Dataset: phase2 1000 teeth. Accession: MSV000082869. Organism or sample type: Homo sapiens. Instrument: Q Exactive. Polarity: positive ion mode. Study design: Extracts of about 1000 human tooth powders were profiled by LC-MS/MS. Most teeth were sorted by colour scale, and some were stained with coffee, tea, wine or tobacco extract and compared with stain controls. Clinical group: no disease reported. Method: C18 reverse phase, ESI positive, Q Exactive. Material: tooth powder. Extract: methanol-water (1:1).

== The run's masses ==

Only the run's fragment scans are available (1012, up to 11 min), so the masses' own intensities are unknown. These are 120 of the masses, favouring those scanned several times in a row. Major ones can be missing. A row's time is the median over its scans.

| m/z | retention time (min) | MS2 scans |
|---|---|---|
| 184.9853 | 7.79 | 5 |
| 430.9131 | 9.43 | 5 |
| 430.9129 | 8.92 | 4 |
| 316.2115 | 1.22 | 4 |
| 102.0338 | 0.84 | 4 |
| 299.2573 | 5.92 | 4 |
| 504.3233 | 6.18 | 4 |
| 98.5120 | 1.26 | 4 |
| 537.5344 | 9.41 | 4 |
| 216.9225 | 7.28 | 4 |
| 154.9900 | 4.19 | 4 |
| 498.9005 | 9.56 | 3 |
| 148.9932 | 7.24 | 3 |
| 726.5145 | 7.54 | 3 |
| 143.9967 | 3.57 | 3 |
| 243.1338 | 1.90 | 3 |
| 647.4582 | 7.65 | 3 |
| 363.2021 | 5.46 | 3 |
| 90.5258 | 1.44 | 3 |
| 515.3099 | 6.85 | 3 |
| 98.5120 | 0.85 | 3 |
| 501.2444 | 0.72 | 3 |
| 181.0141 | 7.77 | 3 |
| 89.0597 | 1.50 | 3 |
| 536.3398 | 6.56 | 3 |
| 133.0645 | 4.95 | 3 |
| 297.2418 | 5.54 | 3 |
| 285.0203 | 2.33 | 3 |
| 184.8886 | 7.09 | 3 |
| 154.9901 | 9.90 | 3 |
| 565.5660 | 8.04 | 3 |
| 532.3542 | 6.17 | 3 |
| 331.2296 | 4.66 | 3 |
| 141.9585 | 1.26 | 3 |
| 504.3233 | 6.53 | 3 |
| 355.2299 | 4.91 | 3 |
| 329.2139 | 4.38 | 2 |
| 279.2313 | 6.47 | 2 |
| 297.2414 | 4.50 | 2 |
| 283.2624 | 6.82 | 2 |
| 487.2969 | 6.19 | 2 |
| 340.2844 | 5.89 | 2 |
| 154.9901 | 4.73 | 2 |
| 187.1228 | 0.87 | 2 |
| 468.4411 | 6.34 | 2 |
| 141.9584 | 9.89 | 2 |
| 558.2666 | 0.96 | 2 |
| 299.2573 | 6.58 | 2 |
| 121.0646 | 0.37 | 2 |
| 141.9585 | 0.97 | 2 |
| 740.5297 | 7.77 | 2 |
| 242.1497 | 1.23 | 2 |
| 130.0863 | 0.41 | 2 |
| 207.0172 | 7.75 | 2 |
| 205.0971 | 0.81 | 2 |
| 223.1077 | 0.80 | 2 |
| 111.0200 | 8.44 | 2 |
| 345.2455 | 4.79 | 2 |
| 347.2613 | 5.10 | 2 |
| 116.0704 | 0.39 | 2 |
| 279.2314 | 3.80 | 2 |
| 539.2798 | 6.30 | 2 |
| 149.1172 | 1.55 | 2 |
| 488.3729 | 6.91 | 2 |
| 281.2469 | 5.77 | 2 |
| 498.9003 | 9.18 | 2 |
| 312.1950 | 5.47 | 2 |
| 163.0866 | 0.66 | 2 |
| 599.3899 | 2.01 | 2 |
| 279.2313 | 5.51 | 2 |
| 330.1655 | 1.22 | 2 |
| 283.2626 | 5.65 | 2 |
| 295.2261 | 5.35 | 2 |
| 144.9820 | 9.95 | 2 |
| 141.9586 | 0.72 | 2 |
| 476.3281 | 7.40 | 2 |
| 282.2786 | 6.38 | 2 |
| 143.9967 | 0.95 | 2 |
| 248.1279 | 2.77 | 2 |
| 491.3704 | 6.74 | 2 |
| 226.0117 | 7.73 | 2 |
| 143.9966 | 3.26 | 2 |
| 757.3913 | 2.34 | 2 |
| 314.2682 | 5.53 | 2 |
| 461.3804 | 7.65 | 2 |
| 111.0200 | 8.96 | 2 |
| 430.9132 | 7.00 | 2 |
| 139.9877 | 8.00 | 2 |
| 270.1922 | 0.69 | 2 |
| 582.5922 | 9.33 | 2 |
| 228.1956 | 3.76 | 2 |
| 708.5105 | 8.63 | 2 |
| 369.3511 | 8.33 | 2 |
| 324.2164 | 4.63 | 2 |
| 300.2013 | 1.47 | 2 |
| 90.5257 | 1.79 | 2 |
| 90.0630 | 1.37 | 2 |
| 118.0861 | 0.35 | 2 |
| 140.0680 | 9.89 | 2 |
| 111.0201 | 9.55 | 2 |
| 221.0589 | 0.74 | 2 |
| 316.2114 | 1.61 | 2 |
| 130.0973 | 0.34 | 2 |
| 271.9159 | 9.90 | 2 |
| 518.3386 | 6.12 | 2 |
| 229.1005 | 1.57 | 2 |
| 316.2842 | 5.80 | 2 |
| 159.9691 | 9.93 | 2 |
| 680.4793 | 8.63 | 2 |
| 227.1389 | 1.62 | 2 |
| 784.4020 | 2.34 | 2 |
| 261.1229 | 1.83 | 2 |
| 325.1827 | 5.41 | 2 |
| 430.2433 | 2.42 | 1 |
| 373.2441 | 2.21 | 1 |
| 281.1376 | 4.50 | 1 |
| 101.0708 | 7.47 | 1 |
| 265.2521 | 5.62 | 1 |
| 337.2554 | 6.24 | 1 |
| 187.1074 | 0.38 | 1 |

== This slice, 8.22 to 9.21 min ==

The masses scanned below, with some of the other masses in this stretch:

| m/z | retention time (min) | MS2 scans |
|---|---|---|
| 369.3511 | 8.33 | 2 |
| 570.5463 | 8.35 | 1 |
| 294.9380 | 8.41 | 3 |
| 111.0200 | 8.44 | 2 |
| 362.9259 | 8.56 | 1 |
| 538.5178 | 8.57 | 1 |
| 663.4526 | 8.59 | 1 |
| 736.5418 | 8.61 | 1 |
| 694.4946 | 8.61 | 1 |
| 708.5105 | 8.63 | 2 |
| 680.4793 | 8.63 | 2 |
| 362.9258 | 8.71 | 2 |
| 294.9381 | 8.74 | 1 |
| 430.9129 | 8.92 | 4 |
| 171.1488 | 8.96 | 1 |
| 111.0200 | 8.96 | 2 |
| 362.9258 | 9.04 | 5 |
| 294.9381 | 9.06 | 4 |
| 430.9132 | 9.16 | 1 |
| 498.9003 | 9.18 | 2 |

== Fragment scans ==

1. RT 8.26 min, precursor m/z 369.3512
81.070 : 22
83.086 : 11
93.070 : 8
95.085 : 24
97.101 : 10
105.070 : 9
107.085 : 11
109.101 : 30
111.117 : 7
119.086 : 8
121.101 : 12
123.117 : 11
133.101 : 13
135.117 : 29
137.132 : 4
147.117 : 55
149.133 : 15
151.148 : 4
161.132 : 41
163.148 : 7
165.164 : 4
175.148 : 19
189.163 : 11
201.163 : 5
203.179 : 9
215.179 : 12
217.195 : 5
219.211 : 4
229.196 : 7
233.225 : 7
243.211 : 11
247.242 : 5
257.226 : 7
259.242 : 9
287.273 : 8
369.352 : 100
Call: The ion is C27H45+. Estimated probability 1.00. Likely class: Steroids and steroid derivatives.
Peaks: 81.070 C6H9+ | 83.086 C6H11+ | 93.070 C7H9+ | 95.085 C7H11+ | 97.101 C7H13+ | 105.070 C8H9+ | 107.085 C8H11+ | 109.101 C8H13+ | 111.117 C8H15+ | 119.086 C9H11+ | 121.101 C9H13+ | 123.117 C9H15+ | 133.101 C10H13+ | 135.117 C10H15+ | 137.132 C10H17+ | 147.117 C11H15+ | 149.133 C11H17+ | 151.148 C11H19+ | 161.132 C12H17+ | 163.148 C12H19+ | 165.164 C12H21+ | 175.148 C13H19+ | 189.163 C14H21+ | 201.163 C15H21+ | 203.179 C15H23+ | 215.179 C16H23+ | 217.195 C16H25+ | 219.211 C16H27+ | 233.225 C17H29+ | 243.211 C18H27+ | 247.242 C18H31+ | 257.226 C19H29+ | 259.242 C19H31+ | 287.273 C21H35+ (loss of C6H10) | 369.352 C27H45+ (precursor)

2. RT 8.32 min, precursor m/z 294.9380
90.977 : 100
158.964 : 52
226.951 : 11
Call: Likely salt cluster ion. Estimated probability 0.80.

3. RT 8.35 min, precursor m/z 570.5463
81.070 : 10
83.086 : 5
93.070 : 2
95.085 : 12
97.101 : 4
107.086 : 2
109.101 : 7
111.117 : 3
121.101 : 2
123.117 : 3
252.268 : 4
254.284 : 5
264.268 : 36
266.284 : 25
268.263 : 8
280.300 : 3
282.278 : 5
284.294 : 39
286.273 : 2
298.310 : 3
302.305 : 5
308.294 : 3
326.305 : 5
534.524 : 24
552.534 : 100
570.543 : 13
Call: Ion C35H72NO4+, likely [M+H]+ of C35H71NO4; structure open. Estimated probability 0.98.
Peaks: 81.070 C6H9+ | 83.086 C6H11+ | 95.085 C7H11+ | 109.101 C8H13+ | 254.284 C17H36N+ | 264.268 C18H34N+ | 266.284 C18H36N+ | 268.263 C17H34NO+ | 284.294 C18H38NO+ | 302.305 C18H40NO2+ | 326.305 C20H40NO2+ | 534.524 C35H68NO2+ (loss of 2 H2O) | 552.534 C35H70NO3+ (loss of H2O) | 570.543 C35H72NO4+ (precursor)

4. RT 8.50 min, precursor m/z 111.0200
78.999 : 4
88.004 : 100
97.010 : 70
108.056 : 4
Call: Tentative composition C2H8O3P+. A better scan would help confirm this. Some main peaks are unassigned, so the spectrum may be mixed.

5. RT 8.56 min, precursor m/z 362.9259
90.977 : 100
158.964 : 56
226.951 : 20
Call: Likely salt cluster ion. Estimated probability 0.80.

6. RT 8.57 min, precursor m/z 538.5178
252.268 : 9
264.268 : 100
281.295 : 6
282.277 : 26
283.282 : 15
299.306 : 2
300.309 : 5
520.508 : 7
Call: The fragments point to ceramide: Cer 18:1;O2/16:0, C34H67NO3, [M+H]+.
Peaks: 252.268 C17H34N+ | 264.268 C18H34N+ | 520.508 C34H66NO2+ (loss of H2O)

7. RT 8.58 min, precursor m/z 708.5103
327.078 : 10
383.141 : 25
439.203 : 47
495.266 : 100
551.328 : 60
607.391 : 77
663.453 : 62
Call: Tentative composition C45H71ClNO3+. A better scan would help confirm this. Estimated probability 0.75.
Peaks: 327.078 C19H16ClO3+ | 383.141 C23H24ClO3+ | 439.203 C27H32ClO3+ | 495.266 C31H40ClO3+ | 551.328 C35H48ClO3+ | 607.391 C39H56ClO3+ | 663.453 C43H64ClO3+ (loss of C2H7N)

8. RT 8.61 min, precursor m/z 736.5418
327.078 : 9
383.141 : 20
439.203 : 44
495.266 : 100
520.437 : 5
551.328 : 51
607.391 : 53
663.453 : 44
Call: Tentative formulas, best first: C46H75NO4P+ 0.17. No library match.

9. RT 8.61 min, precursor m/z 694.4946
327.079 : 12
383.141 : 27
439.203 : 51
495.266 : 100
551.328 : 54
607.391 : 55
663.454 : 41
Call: Mass differences fit CH5N to 663.454. Tentative formulas, best first: C43H69NO4P+ 0.12. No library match.

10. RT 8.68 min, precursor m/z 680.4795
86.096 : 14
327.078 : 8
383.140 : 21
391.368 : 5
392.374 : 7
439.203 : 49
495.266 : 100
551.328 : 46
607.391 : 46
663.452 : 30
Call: [M+NH4]+ of C42H63O4P, probably Tris(2,4-di-tert-butylphenyl)phosphate, CC(C)(C)c1ccc(OP(=O)(Oc2ccc(C(C)(C)C)cc2C(C)(C)C)Oc2ccc(C(C)(C)C)cc2C(C)(C)C)c(C(C)(C)C)c1. Estimated probability 0.83. Likely class: Organic phosphoric acids and derivatives.
Structure candidates for C42H63O4P [M+NH4]+, most likely first: 0.83 Tris(2,4-di-tert-butylphenyl)phosphate, CC(C)(C)c1ccc(OP(=O)(Oc2ccc(C(C)(C)C)cc2C(C)(C)C)Oc2ccc(C(C)(C)C)cc2C(C)(C)C)c(C(C)(C)C)c1 | 0.17 other
Peaks: 327.078 C18H16O4P+ | 383.140 C22H24O4P+ | 439.203 C26H32O4P+ | 495.266 C30H40O4P+ | 551.328 C34H48O4P+ | 607.391 C38H56O4P+ (loss of C4H11N) | 663.452 C42H64O4P+ (loss of NH3)

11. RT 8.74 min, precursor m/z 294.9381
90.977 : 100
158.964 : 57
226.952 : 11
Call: Likely salt cluster ion. Estimated probability 0.80.

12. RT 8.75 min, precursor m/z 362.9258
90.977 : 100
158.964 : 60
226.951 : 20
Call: Likely salt cluster ion. Estimated probability 0.80.

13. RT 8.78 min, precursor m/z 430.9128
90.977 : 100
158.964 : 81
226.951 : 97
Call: Likely salt cluster ion. Estimated probability 0.84.

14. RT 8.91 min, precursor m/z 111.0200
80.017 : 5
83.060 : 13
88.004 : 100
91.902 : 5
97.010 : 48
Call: Tentative composition C2H8O3P+. A better scan would help confirm this.

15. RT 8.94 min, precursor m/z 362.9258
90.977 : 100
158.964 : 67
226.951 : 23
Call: Likely salt cluster ion. Estimated probability 0.80.

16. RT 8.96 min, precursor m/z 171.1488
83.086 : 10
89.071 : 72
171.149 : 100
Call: Ion C9H19N2O+, likely [M+H]+ of C9H18N2O; structure open. Estimated probability 0.93.
Peaks: 83.086 C6H11+ (loss of C3H8N2O) | 89.071 C3H9N2O+ (loss of C6H10) | 171.149 C9H19N2O+ (precursor)

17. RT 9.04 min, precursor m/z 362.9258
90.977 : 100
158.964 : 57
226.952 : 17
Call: Likely salt cluster ion. Estimated probability 0.94.

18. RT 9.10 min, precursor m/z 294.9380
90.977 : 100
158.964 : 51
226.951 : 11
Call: Likely salt cluster ion. Estimated probability 0.80.

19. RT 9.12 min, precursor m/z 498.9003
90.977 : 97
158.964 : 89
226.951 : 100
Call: Likely salt cluster ion. Estimated probability 0.96.

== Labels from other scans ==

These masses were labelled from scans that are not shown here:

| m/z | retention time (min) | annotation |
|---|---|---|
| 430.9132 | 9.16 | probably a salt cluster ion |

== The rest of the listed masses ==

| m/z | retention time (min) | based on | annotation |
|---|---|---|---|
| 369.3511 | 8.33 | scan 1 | C27H45+ |
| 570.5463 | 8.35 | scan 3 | probably C35H71NO4 [M+H]+ |
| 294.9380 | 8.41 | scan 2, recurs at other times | probably a salt cluster ion (perhaps background, or a peak's tail) |
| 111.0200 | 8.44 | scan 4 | tentatively C2H8O3P+ (the spectrum may be mixed) |
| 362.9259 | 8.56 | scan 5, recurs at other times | probably a salt cluster ion (perhaps background, or a peak's tail) |
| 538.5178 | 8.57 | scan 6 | Cer 18:1;O2/16:0, C34H67NO3 [M+H]+ |
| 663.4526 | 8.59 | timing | probably [M+H]+ of the molecule that gives 680.4793 (likely Tris(2,4-di-tert-butylphenyl)phosphate), usually a lab contaminant |
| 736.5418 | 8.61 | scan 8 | not assigned |
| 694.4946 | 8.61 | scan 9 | not assigned |
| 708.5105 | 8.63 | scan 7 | tentatively C45H71ClNO3+ |
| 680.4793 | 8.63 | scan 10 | likely Tris(2,4-di-tert-butylphenyl)phosphate, C42H63O4P [M+NH4]+, usually a lab contaminant |
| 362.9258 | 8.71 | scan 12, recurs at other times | probably a salt cluster ion (perhaps background, or a peak's tail) |
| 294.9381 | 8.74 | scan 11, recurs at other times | probably a salt cluster ion (perhaps background, or a peak's tail) |
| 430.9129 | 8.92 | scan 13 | probably a salt cluster ion |
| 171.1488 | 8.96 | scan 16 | probably C9H18N2O [M+H]+ |
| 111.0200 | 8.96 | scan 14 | tentatively C2H8O3P+ |
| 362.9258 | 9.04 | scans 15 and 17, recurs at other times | probably a salt cluster ion (perhaps background, or a peak's tail) |
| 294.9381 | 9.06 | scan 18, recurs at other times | probably a salt cluster ion (perhaps background, or a peak's tail) |
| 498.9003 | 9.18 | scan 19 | probably a salt cluster ion |

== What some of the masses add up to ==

- At 8.63 min, 2 masses probably come from one molecule, likely Tris(2,4-di-tert-butylphenyl)phosphate (C42H63O4P), usually a lab contaminant: 680.4793 [M+NH4]+ and 663.4526 [M+H]+.